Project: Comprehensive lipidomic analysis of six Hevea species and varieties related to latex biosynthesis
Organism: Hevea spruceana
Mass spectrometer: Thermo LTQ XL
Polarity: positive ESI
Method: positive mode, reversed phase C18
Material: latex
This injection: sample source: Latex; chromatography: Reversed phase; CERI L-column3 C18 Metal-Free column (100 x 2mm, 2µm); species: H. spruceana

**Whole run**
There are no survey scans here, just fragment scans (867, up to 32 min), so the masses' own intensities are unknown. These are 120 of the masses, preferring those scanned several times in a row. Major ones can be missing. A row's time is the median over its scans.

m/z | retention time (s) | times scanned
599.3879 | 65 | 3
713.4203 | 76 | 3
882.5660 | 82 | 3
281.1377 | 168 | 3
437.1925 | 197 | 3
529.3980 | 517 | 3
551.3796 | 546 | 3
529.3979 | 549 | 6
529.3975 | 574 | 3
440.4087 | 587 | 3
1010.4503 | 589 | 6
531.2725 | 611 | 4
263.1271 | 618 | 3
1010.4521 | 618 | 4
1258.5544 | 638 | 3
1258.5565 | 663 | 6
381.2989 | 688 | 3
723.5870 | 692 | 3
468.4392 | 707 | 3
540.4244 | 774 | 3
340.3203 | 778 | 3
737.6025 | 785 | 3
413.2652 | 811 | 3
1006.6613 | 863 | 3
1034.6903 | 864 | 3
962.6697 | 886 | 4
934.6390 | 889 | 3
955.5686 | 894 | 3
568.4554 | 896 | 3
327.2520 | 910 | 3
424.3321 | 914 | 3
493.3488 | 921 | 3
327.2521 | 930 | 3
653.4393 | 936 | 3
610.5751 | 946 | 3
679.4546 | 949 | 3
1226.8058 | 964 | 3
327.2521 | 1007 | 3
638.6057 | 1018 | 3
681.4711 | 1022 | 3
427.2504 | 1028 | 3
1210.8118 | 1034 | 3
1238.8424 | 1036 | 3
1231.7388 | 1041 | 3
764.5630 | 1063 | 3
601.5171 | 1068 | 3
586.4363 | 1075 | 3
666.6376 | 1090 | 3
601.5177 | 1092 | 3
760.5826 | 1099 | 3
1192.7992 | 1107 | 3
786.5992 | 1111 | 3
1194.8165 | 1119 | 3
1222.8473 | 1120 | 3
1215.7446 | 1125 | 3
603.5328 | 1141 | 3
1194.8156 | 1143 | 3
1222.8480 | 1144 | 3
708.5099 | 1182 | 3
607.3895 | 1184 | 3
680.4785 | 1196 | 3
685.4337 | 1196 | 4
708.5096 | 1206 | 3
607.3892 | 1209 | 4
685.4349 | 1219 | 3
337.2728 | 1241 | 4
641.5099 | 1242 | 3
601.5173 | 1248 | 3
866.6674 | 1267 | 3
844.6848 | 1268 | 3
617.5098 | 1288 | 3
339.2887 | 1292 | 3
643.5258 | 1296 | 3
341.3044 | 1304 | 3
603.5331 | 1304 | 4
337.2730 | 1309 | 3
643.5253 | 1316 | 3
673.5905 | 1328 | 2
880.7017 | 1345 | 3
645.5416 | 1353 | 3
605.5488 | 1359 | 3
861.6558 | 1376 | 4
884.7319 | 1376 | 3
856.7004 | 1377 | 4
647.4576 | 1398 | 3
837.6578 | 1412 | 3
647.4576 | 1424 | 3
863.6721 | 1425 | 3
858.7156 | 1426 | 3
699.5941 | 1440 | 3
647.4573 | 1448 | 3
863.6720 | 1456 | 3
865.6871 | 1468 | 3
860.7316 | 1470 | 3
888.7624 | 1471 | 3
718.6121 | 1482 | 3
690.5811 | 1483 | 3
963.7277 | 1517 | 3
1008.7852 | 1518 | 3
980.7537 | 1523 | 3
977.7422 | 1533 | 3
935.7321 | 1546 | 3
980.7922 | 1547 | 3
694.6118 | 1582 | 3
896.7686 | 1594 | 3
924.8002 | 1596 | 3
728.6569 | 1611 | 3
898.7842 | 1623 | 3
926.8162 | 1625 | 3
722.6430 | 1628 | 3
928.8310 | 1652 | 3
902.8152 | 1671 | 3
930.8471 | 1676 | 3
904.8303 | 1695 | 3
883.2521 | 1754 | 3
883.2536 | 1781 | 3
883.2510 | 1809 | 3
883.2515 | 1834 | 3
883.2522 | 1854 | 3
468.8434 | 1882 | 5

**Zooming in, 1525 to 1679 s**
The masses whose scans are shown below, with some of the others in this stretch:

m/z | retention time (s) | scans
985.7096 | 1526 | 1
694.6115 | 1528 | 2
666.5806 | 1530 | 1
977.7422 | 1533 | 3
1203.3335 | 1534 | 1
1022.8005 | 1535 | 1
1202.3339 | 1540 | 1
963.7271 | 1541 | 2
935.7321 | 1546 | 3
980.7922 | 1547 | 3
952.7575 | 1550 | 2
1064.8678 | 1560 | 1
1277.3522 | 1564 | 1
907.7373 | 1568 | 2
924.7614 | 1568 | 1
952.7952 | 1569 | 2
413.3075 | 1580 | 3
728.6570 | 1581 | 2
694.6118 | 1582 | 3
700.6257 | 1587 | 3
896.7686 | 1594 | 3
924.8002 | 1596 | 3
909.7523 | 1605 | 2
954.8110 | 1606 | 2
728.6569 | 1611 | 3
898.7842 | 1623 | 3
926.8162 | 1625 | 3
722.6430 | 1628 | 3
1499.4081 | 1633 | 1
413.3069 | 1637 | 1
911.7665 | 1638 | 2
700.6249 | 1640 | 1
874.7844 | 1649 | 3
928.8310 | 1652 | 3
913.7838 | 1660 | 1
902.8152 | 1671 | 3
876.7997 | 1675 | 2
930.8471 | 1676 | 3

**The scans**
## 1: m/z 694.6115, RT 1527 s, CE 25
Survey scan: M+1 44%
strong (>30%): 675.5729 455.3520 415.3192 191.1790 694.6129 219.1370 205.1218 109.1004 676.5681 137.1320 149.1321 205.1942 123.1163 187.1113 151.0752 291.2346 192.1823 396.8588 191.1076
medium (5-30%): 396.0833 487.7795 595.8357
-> Not annotated.

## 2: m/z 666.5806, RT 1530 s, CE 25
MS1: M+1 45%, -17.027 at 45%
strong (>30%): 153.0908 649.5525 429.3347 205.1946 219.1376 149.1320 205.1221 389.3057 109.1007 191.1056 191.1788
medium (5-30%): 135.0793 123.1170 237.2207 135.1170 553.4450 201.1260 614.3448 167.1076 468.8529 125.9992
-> C44H76NO3+; most likely C44H72O3 as [M+NH4]+. No structure assigned.
Peak formulas, by exact mass:
- 649.5525: C44H73O3+ loss of NH3
- 553.4450: C36H59NO3+•
- 429.3347: C28H45O3+
- 237.2207: C16H29O+
- 219.1376: C14H19O2+
- 205.1946: C15H25+
- 205.1221: C13H17O2+
- 201.1260: C14H17O+
- 191.1788: C14H23+
- 191.1056: C12H15O2+
- 153.0908: C9H13O2+
- 149.1320: C11H17+
- 135.1170: C10H15+
- 135.0793: C9H11O+
- 123.1170: C9H15+
- 109.1007: C8H13+
Structure candidates for C44H72O3 [M+NH4]+, most likely first:
- CCCCCCCCCCCCCCCC(=O)Oc1cc2c(c(C)c1C)OC(C)(CCC=C(C)CCC=C(C)CCC=C(C)C)CC2 (in silico), p=9%
- CCCCCCCCCCCCCCC(=O)Oc1c(C)c(C)c2c(c1C)CCC(C)(CCC=C(C)CCC=C(C)CCC=C(C)C)O2 (in silico), p=4%
- CCCCCCCCCCCCCCCC(=O)Oc1cc(C)c2c(c1C)CCC(C)(CCC=C(C)CCC=C(C)CCC=C(C)C)O2 (in silico), p=3%
- other, p=84%

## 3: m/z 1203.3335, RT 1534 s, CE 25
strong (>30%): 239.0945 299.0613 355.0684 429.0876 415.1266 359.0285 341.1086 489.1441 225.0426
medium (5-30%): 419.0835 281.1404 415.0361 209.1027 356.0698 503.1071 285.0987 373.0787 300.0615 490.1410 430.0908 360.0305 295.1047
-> Likely siloxane background ion.

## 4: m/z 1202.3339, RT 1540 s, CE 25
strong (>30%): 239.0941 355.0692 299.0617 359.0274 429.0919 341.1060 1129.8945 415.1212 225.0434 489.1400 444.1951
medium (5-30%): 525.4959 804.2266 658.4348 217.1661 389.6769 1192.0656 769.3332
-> Likely siloxane background ion. A better scan would help confirm this.

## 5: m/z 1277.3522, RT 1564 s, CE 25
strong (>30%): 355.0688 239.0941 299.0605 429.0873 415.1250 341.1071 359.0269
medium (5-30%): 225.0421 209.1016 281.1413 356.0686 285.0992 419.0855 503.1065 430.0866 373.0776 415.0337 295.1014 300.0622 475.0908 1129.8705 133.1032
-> Likely siloxane background ion.

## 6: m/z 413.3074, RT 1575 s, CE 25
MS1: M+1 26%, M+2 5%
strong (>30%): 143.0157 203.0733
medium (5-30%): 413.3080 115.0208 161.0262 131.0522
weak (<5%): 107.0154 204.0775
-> Best ion formula, uncertain: C24H45O3S+. May be an in-source fragment.
Peak formulas, by exact mass:
- 413.3080: C24H45O3S+ precursor
- 203.0733: C9H15O3S+
- 161.0262: C6H9O3S+
- 143.0157: C6H7O2S+
- 131.0522: C6H11OS+
- 115.0208: C5H7OS+

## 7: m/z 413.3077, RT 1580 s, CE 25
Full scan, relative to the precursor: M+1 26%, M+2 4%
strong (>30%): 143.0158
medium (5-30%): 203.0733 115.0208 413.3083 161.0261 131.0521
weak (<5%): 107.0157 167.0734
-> Best ion formula, uncertain: C24H45O3S+. May be an in-source fragment.
Peak formulas, by exact mass:
- 413.3083: C24H45O3S+ precursor
- 203.0733: C9H15O3S+
- 161.0261: C6H9O3S+
- 143.0158: C6H7O2S+
- 131.0521: C6H11OS+
- 115.0208: C5H7OS+
- 107.0157: C3H7O2S+

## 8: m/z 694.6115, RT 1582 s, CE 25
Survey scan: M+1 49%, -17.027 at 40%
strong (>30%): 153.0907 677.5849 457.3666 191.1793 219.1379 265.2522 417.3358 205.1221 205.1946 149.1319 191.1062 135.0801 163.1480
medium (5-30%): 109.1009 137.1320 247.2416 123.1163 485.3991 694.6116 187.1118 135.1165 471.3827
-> C46H80NO3+; most likely C46H76O3 as [M+NH4]+. No structure assigned. Likely class: Prenol lipids.
Peak formulas, by exact mass:
- 694.6116: C46H80NO3+ precursor
- 677.5849: C46H77O3+ loss of NH3
- 457.3666: C30H49O3+
- 265.2522: C18H33O+
- 247.2416: C18H31+
- 205.1946: C15H25+
- 205.1221: C13H17O2+
- 191.1793: C14H23+
- 191.1062: C12H15O2+
- 187.1118: C13H15O+
- 163.1480: C12H19+
- 153.0907: C9H13O2+
- 149.1319: C11H17+
- 137.1320: C10H17+
- 135.1165: C10H15+
- 135.0801: C9H11O+
- 123.1163: C9H15+
- 109.1009: C8H13+
Structure candidates for C46H76O3 [M+NH4]+, most likely first:
- CCCCCCCCCCCCCCCCCC(=O)Oc1cc2c(c(C)c1C)OC(C)(CCC=C(C)CCC=C(C)CCC=C(C)C)CC2 (in silico), p=11%
- other, p=89%

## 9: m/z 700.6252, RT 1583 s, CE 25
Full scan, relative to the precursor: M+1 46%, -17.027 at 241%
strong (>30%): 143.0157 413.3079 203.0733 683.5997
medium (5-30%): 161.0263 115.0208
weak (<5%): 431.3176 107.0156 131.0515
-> Best ion formula, uncertain: C42H86NO4S+. This ion alone may not settle the call.
Peak formulas, by exact mass:
- 431.3176: C24H47O4S+
- 203.0733: C9H15O3S+
- 161.0263: C6H9O3S+
- 143.0157: C6H7O2S+
- 115.0208: C5H7OS+

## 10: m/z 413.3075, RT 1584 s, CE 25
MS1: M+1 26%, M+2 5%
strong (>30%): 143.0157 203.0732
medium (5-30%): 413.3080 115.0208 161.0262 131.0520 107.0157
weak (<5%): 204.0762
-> Precursor ion composition C24H45O3S+; no structure assigned.
Peak formulas, by exact mass:
- 413.3080: C24H45O3S+ precursor
- 203.0732: C9H15O3S+
- 161.0262: C6H9O3S+
- 143.0157: C6H7O2S+
- 131.0520: C6H11OS+
- 115.0208: C5H7OS+
- 107.0157: C3H7O2S+

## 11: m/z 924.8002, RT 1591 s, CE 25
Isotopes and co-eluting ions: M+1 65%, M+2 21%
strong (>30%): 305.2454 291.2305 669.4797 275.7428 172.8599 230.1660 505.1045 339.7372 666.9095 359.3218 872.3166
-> Best ion formula, uncertain: C59H106NO6+.

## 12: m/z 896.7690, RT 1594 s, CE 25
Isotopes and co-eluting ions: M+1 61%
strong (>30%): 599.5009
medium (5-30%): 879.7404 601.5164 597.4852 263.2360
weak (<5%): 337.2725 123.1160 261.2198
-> triacylglycerol; TG 54:6; C57H98O6; [M+NH4]+.
Peak formulas, by exact mass:
- 879.7404: C57H99O6+ loss of NH3
- 601.5164: C39H69O4+
- 599.5009: C39H67O4+
- 597.4852: C39H65O4+
- 263.2360: C18H31O+

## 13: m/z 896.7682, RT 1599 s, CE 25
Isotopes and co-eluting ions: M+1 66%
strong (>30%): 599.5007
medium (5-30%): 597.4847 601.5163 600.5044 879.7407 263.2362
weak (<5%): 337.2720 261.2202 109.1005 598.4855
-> [M+NH4]+ of TG 54:6, C57H98O6 (rule-based lipid annotation). Only the total of carbons and double bonds is known.
Peak formulas, by exact mass:
- 879.7407: C57H99O6+ loss of NH3
- 601.5163: C39H69O4+
- 599.5007: C39H67O4+
- 597.4847: C39H65O4+
- 263.2362: C18H31O+

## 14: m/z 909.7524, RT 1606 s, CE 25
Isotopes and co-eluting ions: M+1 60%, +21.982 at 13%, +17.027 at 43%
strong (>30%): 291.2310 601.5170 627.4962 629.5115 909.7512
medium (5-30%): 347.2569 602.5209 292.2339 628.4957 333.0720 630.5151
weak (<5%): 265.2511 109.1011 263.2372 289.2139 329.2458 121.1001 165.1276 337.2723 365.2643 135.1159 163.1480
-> C58H101O7+; most likely C58H100O7 as [M+H]+. No structure assigned. Likely class: Glycerolipids.
Peak formulas, by exact mass:
- 909.7512: C58H101O7+ precursor
- 629.5115: C40H69O5+
- 627.4962: C40H67O5+
- 601.5170: C39H69O4+
- 347.2569: C22H35O3+
- 291.2310: C19H31O2+
- 265.2511: C18H33O+
Structure candidates for C58H100O7 [M+H]+, most likely first:
- CCCCCC=CCC=CCCCCCCCC(=O)OC(COC(=O)CCCCCCCC=CCCCCCCCC)COC(=O)CCCCCCCCc1oc(CCCCC)cc1C (in silico), p=17%
- other, p=83%

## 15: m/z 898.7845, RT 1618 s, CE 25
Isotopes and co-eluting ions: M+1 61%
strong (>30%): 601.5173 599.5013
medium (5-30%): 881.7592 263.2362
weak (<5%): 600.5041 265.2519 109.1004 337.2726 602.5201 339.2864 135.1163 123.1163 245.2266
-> Lipid: TG 54:5 (C57H100O6, [M+NH4]+). Only the total of carbons and double bonds is known.
Peak formulas, by exact mass:
- 601.5173: C39H69O4+
- 599.5013: C39H67O4+
- 263.2362: C18H31O+

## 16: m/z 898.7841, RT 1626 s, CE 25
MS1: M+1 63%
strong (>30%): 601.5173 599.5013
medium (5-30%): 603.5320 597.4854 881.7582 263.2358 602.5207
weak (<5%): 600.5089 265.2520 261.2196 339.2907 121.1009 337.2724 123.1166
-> Level 3: TG 54:5 | C57H100O6 | [M+NH4]+.
Peak formulas, by exact mass:
- 603.5320: C39H71O4+
- 601.5173: C39H69O4+
- 599.5013: C39H67O4+
- 597.4854: C39H65O4+
- 263.2358: C18H31O+

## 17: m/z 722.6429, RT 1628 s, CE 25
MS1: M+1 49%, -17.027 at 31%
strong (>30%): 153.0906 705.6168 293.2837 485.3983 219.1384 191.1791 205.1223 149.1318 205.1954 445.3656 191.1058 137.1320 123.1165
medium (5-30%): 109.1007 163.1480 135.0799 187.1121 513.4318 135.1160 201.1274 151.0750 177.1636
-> C48H84NO3+; most likely C48H80O3 as [M+NH4]+. No structure assigned.
Peak formulas, by exact mass:
- 445.3656: C29H49O3+
- 205.1223: C13H17O2+
- 191.1791: C14H23+
- 191.1058: C12H15O2+
- 177.1636: C13H21+
- 163.1480: C12H19+
- 153.0906: C9H13O2+
- 151.0750: C9H11O2+
- 149.1318: C11H17+
- 137.1320: C10H17+
- 135.1160: C10H15+
- 135.0799: C9H11O+
- 123.1165: C9H15+
- 109.1007: C8H13+

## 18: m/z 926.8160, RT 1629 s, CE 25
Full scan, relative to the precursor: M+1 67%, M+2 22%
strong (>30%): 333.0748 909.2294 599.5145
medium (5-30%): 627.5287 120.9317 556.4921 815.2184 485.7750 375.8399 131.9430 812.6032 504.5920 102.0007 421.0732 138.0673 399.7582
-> Best ion formula, uncertain: C59H108NO6+. Some main peaks are unassigned, so the spectrum may be mixed.

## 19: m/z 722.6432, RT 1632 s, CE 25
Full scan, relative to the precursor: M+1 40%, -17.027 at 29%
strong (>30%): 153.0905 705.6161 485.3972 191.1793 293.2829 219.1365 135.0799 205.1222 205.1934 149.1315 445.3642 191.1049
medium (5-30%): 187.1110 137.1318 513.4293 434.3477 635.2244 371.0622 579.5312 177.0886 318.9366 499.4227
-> C48H84NO3+; most likely C48H80O3 as [M+NH4]+. No structure assigned.
Peak formulas, by exact mass:
- 705.6161: C48H81O3+ loss of NH3
- 513.4293: C34H57O3+
- 485.3972: C32H53O3+
- 445.3642: C29H49O3+
- 293.2829: C20H37O+
- 219.1365: C14H19O2+
- 205.1934: C15H25+
- 205.1222: C13H17O2+
- 191.1793: C14H23+
- 191.1049: C12H15O2+
- 187.1110: C13H15O+
- 153.0905: C9H13O2+
- 149.1315: C11H17+
- 137.1318: C10H17+
- 135.0799: C9H11O+

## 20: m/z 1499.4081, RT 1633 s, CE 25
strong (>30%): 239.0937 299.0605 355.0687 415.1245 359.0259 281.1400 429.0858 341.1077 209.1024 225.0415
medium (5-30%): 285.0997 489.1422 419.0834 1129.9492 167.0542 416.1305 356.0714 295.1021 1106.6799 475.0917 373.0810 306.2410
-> Likely siloxane background ion.

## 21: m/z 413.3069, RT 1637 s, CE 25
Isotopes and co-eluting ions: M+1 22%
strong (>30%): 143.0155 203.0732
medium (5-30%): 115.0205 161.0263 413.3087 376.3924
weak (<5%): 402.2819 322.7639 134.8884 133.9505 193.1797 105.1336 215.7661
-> Best ion formula, uncertain: C24H45O3S+. May be an in-source fragment.
Peak formulas, by exact mass:
- 413.3087: C24H45O3S+ precursor
- 203.0732: C9H15O3S+
- 161.0263: C6H9O3S+
- 143.0155: C6H7O2S+
- 115.0205: C5H7OS+

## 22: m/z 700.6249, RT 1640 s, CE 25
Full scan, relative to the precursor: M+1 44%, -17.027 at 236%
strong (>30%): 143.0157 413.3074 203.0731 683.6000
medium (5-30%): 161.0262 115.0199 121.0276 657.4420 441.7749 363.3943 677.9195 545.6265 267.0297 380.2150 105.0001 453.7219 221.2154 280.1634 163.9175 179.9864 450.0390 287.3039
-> Best ion formula, uncertain: C42H86NO4S+. This ion alone may not settle the call.
Peak formulas, by exact mass:
- 203.0731: C9H15O3S+
- 161.0262: C6H9O3S+
- 143.0157: C6H7O2S+
- 121.0276: C7H5O2+
- 115.0199: C5H7OS+
- 105.0001: C3H5O2S+

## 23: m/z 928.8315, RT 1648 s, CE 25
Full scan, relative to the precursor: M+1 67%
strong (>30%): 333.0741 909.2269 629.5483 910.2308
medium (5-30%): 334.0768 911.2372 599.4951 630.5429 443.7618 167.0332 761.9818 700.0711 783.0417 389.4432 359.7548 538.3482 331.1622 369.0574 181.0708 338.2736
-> The ion is C59H110NO6+. A better scan would help confirm this.

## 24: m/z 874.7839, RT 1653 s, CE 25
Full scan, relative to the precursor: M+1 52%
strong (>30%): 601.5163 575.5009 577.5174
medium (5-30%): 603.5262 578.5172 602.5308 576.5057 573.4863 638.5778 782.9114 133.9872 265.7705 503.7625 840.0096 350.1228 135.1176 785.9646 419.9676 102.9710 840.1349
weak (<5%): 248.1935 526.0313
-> triacylglycerol; TG 52:3; C55H100O6; [M+NH4]+. Sum composition; the individual chains are not resolved.
Peak formulas, by exact mass:
- 602.5308: C35H72NO6+
- 601.5163: C39H69O4+
- 577.5174: C37H69O4+
- 575.5009: C37H67O4+
- 573.4863: C37H65O4+

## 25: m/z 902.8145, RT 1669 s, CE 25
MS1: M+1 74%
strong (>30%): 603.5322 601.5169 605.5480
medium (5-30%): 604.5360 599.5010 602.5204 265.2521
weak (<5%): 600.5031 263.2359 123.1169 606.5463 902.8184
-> Lipid: TG 54:3 (C57H104O6, [M+NH4]+).
Peak formulas, by exact mass:
- 902.8184: C57H108NO6+ precursor
- 605.5480: C39H73O4+
- 603.5322: C39H71O4+
- 601.5169: C39H69O4+
- 265.2521: C18H33O+

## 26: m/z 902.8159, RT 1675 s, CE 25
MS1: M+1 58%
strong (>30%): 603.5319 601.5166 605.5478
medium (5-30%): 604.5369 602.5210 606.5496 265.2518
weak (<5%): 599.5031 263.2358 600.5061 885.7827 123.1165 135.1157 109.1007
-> Lipid: TG 54:3 (C57H104O6, [M+NH4]+). Only the total of carbons and double bonds is known.
Peak formulas, by exact mass:
- 605.5478: C39H73O4+
- 603.5319: C39H71O4+
- 601.5166: C39H69O4+
- 265.2518: C18H33O+
- 263.2358: C18H31O+

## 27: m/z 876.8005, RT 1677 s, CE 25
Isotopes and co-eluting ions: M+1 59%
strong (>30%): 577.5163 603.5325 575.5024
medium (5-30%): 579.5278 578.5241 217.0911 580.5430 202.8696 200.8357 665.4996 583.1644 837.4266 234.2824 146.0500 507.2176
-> [M+NH4]+ of TG 52:2, C55H102O6 (rule-based lipid annotation). Only the total of carbons and double bonds is known.
Peak formulas, by exact mass:
- 603.5325: C39H71O4+
- 577.5163: C37H69O4+

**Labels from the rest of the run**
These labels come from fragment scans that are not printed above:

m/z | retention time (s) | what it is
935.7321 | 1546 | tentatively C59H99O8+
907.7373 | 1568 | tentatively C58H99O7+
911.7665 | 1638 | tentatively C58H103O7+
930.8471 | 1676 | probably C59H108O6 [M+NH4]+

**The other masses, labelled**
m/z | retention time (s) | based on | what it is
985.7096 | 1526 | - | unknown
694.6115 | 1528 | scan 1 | unknown
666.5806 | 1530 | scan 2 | probably C44H72O3 [M+NH4]+
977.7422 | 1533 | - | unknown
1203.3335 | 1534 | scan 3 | probably a siloxane background ion
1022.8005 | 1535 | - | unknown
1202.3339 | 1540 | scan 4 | probably a siloxane background ion
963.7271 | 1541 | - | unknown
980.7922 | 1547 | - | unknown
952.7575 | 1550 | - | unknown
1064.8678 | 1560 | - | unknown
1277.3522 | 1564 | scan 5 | probably a siloxane background ion
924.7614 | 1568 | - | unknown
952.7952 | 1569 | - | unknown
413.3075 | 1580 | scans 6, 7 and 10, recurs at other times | tentatively C24H45O3S+ (perhaps background, or a peak's tail)
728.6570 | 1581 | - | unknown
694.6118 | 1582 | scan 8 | probably C46H76O3 [M+NH4]+
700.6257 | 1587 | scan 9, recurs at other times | tentatively C42H86NO4S+ (perhaps background, or a peak's tail)
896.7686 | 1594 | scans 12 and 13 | TG 54:6, C57H98O6 [M+NH4]+
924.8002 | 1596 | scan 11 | tentatively C59H106NO6+
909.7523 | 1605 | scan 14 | probably C58H100O7 [M+H]+
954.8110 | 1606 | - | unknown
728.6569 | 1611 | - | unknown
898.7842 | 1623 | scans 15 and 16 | TG 54:5, C57H100O6 [M+NH4]+
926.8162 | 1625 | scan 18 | tentatively C59H108NO6+ (the spectrum may be mixed)
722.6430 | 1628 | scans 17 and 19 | probably C48H80O3 [M+NH4]+
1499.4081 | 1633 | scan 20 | probably a siloxane background ion
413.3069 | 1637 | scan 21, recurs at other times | tentatively C24H45O3S+ (perhaps background, or a peak's tail)
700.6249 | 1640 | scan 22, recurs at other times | tentatively C42H86NO4S+ (perhaps background, or a peak's tail)
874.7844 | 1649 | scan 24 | TG 52:3, C55H100O6 [M+NH4]+
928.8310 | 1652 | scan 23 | probably C59H110NO6+
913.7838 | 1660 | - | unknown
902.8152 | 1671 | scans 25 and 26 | TG 54:3, C57H104O6 [M+NH4]+
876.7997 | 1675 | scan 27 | TG 52:2, C55H102O6 [M+NH4]+